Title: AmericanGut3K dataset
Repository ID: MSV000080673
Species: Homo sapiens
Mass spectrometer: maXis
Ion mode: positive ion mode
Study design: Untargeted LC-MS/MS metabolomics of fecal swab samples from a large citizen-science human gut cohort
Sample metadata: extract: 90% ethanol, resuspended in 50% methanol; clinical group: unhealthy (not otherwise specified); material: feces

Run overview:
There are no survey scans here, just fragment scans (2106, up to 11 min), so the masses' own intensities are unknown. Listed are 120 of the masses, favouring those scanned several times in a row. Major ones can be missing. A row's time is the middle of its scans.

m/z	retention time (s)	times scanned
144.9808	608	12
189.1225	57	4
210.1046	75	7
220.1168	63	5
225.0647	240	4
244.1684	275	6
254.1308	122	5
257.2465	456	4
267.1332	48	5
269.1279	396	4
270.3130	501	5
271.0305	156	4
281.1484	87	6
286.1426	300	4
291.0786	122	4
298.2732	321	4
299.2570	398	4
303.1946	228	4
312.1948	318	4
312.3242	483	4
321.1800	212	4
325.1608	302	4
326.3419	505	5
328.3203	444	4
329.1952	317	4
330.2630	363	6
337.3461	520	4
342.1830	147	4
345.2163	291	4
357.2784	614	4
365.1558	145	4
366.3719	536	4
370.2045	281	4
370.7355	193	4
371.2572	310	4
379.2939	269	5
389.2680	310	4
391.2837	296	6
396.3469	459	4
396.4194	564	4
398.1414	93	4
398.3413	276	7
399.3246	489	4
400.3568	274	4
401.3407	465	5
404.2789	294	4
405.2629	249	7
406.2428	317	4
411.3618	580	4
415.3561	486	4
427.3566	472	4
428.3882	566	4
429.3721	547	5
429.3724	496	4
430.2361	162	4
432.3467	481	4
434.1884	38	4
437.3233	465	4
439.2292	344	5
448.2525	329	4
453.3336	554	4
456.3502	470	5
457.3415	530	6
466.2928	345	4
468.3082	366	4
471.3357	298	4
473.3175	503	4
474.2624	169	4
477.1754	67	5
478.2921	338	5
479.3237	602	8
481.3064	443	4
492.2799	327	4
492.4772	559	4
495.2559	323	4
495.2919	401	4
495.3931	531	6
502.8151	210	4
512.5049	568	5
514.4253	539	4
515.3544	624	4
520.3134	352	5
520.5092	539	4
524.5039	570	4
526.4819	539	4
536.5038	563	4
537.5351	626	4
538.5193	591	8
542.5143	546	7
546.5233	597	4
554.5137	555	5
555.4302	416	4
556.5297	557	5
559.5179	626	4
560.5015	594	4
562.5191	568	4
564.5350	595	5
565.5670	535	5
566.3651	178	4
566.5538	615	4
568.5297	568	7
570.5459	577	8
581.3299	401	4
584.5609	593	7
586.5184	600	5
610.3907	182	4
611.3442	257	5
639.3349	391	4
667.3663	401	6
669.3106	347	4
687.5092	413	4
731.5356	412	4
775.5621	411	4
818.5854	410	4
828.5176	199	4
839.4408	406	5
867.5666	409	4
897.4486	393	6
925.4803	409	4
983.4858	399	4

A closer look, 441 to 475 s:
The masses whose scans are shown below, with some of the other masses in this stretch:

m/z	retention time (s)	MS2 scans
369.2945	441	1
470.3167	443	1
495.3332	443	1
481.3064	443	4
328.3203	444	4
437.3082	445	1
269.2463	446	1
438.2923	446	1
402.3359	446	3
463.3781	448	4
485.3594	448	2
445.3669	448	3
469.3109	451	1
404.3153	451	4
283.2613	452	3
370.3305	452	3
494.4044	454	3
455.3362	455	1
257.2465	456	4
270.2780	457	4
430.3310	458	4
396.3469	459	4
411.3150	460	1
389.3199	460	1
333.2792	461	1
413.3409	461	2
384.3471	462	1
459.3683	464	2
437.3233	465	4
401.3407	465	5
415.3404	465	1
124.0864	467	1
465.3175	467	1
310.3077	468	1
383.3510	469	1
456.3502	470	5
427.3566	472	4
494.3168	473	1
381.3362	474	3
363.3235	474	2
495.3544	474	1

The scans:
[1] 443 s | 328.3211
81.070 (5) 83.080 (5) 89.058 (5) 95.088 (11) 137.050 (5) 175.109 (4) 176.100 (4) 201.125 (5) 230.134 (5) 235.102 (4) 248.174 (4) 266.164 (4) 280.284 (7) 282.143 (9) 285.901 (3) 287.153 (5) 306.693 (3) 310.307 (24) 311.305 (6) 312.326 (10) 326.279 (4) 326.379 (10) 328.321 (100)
C20H42NO2+; most likely C20H41NO2 as [M+H]+. No structure assigned.

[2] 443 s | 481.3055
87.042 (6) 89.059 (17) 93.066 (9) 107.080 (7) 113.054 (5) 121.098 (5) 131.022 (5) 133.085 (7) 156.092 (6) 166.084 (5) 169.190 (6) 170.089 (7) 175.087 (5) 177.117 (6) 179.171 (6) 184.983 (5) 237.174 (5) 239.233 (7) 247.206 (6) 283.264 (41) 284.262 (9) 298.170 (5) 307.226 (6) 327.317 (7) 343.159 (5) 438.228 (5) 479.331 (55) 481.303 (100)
Low-mass fragments fit 89.059 C4H9O2+, 87.042 C4H7O2+.

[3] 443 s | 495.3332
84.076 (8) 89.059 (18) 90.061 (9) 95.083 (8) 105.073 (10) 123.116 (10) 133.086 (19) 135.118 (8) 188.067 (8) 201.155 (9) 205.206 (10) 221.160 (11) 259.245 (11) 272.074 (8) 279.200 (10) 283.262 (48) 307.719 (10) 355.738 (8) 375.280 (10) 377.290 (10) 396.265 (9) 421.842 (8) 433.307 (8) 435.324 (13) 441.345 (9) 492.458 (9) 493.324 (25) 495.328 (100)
Low-mass fragments fit 123.116 C9H15+, 89.059 C4H9O2+.

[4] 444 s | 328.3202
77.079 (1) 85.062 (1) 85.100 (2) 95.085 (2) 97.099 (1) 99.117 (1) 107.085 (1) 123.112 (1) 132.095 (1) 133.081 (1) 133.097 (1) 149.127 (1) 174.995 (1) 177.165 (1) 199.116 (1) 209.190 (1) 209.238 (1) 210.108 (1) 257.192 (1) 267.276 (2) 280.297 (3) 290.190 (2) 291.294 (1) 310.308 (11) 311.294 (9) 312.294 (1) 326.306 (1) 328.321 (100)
[M+H]+ of C20H41NO2; a weak lead is NAE 18:0, CCCCCCCCCCCCCCCCCC(=O)NCCO or something close to it.
Fragment ions: 328.321 = C20H42NO2+ (precursor) | 311.294 = C20H39O2+ | 310.308 = C20H40NO+ | 280.297 = C19H38N+ | 107.085 = C8H11+ | 99.117 = C7H15+ | 97.099 = C7H13+ | 95.085 = C7H11+ | 85.100 = C6H13+

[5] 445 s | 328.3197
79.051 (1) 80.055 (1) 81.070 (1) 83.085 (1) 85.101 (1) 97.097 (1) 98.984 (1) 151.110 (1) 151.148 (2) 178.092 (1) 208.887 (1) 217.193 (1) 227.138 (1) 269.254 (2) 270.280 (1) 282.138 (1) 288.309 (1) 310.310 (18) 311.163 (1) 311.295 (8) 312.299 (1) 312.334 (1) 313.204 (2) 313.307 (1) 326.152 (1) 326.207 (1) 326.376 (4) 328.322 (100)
C20H42NO2+; most likely C20H41NO2 as [M+H]+. No structure assigned.
Candidates for C20H41NO2 [M+H]+, with the chance of each: 2-aminoicosanoic acid, CCCCCCCCCCCCCCCCCCC(N)C(=O)O, p=0.05 | NAE 18:0, CCCCCCCCCCCCCCCCCC(=O)NCCO, p=0.04 | something else, p=0.91
Fragment ions: 328.322 = C20H42NO2+ (precursor) | 310.310 = C20H40NO+ | 151.148 = C11H19+ | 151.110 = C10H15O+ | 85.101 = C6H13+ | 83.085 = C6H11+ | 81.070 = C6H9+

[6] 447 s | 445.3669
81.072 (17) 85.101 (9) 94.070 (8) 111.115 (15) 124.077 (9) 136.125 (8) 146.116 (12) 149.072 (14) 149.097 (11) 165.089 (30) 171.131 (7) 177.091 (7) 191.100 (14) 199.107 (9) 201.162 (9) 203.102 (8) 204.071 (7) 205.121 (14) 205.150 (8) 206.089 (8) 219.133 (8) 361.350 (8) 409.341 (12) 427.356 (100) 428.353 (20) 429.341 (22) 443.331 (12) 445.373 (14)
The ion is C29H49O3+.
Fragment ions: 427.356 = C29H47O2+ | 409.341 = C29H45O+ | 205.121 = C13H17O2+ | 201.162 = C15H21+ | 177.091 = C11H13O2+ | 165.089 = C10H13O2+ | 111.115 = C8H15+ | 85.101 = C6H13+

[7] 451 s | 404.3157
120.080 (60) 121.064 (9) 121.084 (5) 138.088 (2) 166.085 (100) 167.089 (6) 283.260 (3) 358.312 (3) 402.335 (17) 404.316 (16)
Neutral formula C25H41NO3 ([M+H]+); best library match Phe-C16:0, SMILES CCCCCCCCCCCCCCCC(=O)NC(Cc1ccccc1)C(=O)O. Alternative with the same formula: PABA-C18:0.
Fragment ions: 404.316 = C25H42NO3+ (precursor) | 283.260 = C18H35O2+ | 166.085 = C9H12NO2+ | 120.080 = C8H10N+

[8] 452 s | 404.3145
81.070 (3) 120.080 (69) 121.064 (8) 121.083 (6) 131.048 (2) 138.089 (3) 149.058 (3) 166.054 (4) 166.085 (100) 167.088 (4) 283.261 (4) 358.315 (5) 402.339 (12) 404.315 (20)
Phe-C16:0, C25H41NO3, [M+H]+, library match (level 2). SMILES CCCCCCCCCCCCCCCC(=O)NC(Cc1ccccc1)C(=O)O Ambiguous: FA 16:0 amide of phenylalanine fits too.
Fragment ions: 404.315 = C25H42NO3+ (precursor) | 283.261 = C18H35O2+ | 166.085 = C9H12NO2+ | 149.058 = C9H9O2+ | 120.080 = C8H10N+

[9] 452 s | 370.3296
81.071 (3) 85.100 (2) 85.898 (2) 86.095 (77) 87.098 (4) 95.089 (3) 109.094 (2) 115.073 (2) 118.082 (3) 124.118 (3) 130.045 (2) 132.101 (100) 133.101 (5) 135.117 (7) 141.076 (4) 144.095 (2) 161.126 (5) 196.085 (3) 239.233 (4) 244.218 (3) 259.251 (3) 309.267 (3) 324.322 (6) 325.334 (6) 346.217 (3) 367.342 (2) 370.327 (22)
C22H44NO3+; most likely C22H43NO3 as [M+H]+. No structure assigned. Class: Carboxylic acids and derivatives.
Candidates for C22H43NO3 [M+H]+, with the chance of each: Leu-C16:0, CCCCCCCCCCCCCCCC(=O)NC(CC(C)C)C(=O)O, p=0.39 | N-Palmitoyl isoleucine, CCCCCCCCCCCCCCCC(=O)NC(C(=O)O)C(C)CC, p=0.15 | something else, p=0.46
Fragment ions: 370.327 = C22H44NO3+ (precursor) | 324.322 = C21H42NO+ | 133.101 = C10H13+ | 132.101 = C6H14NO2+ | 86.095 = C5H12N+

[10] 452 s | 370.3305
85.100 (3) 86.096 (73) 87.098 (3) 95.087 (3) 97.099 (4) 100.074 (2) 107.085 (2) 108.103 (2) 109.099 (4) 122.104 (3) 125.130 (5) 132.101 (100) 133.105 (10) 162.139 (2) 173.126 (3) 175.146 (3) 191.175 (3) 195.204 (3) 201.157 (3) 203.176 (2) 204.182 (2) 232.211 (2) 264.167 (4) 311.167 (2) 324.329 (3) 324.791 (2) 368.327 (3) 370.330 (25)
C22H44NO3+; most likely C22H43NO3 as [M+H]+. No structure assigned. Class: Carboxylic acids and derivatives.
Fragment ions: 370.330 = C22H44NO3+ (precursor) | 132.101 = C6H14NO2+ | 125.130 = C9H17+ | 86.096 = C5H12N+

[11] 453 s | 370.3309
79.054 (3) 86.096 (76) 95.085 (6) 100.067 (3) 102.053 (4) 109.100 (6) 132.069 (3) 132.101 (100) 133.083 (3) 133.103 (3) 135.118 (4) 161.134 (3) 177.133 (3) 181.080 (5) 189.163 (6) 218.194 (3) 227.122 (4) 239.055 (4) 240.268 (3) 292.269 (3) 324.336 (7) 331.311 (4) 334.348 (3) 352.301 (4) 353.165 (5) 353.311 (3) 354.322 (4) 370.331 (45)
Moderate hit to Leu-C16:0, CCCCCCCCCCCCCCCC(=O)NC(CC(C)C)C(=O)O; C22H43NO3 as [M+H]+. The formula is firmer than the structure. The spectrum does not place double bonds or branches.
Fragment ions: 370.331 = C22H44NO3+ (precursor) | 132.101 = C6H14NO2+ | 109.100 = C8H13+ | 95.085 = C7H11+ | 86.096 = C5H12N+

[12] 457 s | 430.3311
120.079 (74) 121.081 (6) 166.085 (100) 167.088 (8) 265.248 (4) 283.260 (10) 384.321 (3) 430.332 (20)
C27H44NO3+; most likely C27H43NO3 as [M+H]+. No structure assigned. Class: Carboxylic acids and derivatives.
Fragment ions: 430.332 = C27H44NO3+ (precursor) | 283.260 = C18H35O2+ | 166.085 = C9H12NO2+ | 120.079 = C8H10N+

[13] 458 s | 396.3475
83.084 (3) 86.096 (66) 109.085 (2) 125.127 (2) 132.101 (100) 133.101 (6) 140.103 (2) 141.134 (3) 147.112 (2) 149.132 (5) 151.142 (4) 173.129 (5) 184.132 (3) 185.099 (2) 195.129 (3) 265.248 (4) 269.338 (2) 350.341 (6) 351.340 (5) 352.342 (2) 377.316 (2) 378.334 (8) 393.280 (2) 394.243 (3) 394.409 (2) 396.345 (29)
[M+H]+ of C24H45NO3. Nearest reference: FA 18:1 amide of leucine; the fit is partial.
Fragment ions: 396.345 = C24H46NO3+ (precursor) | 378.334 = C24H44NO2+ | 350.341 = C23H44NO+ | 132.101 = C6H14NO2+ | 86.096 = C5H12N+

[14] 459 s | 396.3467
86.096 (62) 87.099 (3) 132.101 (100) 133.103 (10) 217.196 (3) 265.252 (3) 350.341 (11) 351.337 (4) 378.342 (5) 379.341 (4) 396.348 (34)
Level 3: C24H45NO3 | [M+H]+ | FA 18:1 amide of leucine or isomer.
Fragment ions: 396.348 = C24H46NO3+ (precursor) | 350.341 = C23H44NO+ | 265.252 = C18H33O+ | 132.101 = C6H14NO2+ | 86.096 = C5H12N+

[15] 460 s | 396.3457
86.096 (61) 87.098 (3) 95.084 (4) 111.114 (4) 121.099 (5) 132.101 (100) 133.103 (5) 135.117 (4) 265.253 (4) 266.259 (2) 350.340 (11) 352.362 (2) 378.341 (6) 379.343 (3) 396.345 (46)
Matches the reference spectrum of FA 18:1 amide of leucine: C24H45NO3, ion [M+H]+.
Fragment ions: 396.345 = C24H46NO3+ (precursor) | 350.340 = C23H44NO+ | 135.117 = C10H15+ | 132.101 = C6H14NO2+ | 121.099 = C9H13+ | 95.084 = C7H11+ | 86.096 = C5H12N+

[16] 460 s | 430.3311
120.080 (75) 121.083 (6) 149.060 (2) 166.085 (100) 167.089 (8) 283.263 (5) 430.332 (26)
C27H44NO3+; most likely C27H43NO3 as [M+H]+. No structure assigned. Class: Carboxylic acids and derivatives.
Fragment ions: 430.332 = C27H44NO3+ (precursor) | 283.263 = C18H35O2+ | 166.085 = C9H12NO2+ | 120.080 = C8H10N+

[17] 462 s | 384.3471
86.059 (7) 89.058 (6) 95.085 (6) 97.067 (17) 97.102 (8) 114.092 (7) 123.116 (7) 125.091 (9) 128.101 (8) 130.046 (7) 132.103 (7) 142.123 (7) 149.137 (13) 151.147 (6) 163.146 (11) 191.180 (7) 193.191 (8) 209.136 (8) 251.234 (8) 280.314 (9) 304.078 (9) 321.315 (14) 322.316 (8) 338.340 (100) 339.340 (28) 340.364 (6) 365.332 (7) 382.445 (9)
The ion is C23H46NO3+.
Fragment ions: 338.340 = C22H44NO+ | 321.315 = C22H41O+ | 251.234 = C17H31O+ | 163.146 = C12H19+ | 151.147 = C11H19+ | 142.123 = C8H16NO+ | 123.116 = C9H15+ | 95.085 = C7H11+ | 86.059 = C4H8NO+

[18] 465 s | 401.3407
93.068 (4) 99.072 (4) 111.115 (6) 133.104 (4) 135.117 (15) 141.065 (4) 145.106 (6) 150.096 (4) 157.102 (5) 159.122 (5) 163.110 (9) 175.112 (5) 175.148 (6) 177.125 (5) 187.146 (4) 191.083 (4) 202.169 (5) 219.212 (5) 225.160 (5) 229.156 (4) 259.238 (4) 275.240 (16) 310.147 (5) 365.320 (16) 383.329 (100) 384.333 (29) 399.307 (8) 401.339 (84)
The ion is C27H45O2+. Class: Steroids and steroid derivatives.
Fragment ions: 401.339 = C27H45O2+ (precursor) | 383.329 = C27H43O+ | 365.320 = C27H41+ | 259.238 = C19H31+ | 229.156 = C16H21O+ | 187.146 = C14H19+ | 177.125 = C12H17O+ | 175.148 = C13H19+ | 163.110 = C11H15O+ | 135.117 = C10H15+ | 93.068 = C7H9+

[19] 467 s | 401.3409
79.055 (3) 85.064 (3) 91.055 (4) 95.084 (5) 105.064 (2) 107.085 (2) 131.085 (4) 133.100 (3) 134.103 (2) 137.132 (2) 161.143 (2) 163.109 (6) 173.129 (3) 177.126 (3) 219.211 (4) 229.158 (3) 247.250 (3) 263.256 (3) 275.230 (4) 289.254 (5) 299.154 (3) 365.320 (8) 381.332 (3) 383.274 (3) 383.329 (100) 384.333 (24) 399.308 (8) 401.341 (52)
The ion is C27H45O2+.
Fragment ions: 401.341 = C27H45O2+ (precursor) | 383.329 = C27H43O+ | 365.320 = C27H41+ | 95.084 = C7H11+ | 91.055 = C7H7+

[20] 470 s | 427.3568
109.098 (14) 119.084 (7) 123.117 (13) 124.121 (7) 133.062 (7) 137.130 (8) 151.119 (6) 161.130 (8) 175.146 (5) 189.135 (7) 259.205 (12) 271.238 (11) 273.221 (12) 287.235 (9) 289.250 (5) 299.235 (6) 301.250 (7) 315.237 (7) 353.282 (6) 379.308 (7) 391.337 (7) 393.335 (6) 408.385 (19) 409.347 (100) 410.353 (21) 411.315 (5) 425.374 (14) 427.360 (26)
The ion is C29H47O2+.
Fragment ions: 409.347 = C29H45O+ | 353.282 = C25H37O+ | 301.250 = C21H33O+ | 299.235 = C21H31O+ | 289.250 = C20H33O+ | 287.235 = C20H31O+ | 273.221 = C19H29O+ | 259.205 = C18H27O+ | 175.146 = C13H19+ | 161.130 = C12H17+ | 123.117 = C9H15+ | 119.084 = C9H11+

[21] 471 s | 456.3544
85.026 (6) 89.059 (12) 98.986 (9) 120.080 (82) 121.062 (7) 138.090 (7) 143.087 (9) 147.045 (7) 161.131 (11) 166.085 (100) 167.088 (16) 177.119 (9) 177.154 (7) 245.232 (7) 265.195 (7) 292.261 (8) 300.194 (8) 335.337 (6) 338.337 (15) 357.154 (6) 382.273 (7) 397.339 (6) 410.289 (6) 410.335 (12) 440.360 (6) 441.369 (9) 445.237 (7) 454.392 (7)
Low-mass fragments fit 161.131 C12H17+, 120.080 C8H10N+, 89.059 C4H9O2+.

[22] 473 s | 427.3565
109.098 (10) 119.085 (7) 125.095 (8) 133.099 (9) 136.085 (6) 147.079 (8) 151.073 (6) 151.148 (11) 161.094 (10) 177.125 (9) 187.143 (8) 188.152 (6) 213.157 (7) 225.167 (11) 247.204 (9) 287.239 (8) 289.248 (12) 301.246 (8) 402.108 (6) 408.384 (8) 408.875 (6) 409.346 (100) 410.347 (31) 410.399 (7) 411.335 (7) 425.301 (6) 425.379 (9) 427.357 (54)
The ion is C29H47O2+.
Fragment ions: 427.357 = C29H47O2+ (precursor) | 409.346 = C29H45O+ | 289.248 = C20H33O+ | 247.204 = C17H27O+ | 177.125 = C12H17O+ | 161.094 = C11H13O+ | 151.148 = C11H19+ | 147.079 = C10H11O+ | 125.095 = C8H13O+ | 119.085 = C9H11+

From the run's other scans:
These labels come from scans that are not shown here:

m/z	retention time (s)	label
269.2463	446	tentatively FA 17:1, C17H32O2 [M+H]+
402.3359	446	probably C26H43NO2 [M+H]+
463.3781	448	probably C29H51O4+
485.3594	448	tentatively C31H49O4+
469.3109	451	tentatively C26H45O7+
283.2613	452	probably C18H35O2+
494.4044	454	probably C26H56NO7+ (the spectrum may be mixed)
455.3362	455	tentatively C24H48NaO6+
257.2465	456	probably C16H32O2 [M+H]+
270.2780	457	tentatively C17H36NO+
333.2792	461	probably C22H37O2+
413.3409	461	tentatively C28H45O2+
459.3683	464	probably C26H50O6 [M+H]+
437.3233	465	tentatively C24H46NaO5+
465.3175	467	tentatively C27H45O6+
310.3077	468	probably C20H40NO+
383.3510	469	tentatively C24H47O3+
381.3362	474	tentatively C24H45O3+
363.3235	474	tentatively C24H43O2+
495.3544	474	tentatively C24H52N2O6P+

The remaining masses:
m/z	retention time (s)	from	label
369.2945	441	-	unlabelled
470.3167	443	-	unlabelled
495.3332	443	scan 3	unlabelled
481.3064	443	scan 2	unlabelled
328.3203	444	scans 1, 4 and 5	tentatively NAE 18:0 or an isomer, C20H41NO2 [M+H]+
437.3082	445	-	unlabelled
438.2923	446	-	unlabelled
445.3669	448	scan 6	C29H49O3+
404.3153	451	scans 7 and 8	putatively Phe-C16:0 or an isomer, C25H41NO3 [M+H]+
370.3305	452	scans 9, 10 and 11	tentatively Leu-C16:0 or an isomer, C22H43NO3 [M+H]+
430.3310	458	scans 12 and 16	probably C27H43NO3 [M+H]+
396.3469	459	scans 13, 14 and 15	putatively FA 18:1 amide of leucine, C24H45NO3 [M+H]+
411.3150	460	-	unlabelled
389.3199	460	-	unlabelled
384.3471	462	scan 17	C23H46NO3+
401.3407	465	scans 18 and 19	C27H45O2+
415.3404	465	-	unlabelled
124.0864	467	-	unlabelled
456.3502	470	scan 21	unlabelled
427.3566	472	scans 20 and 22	C29H47O2+
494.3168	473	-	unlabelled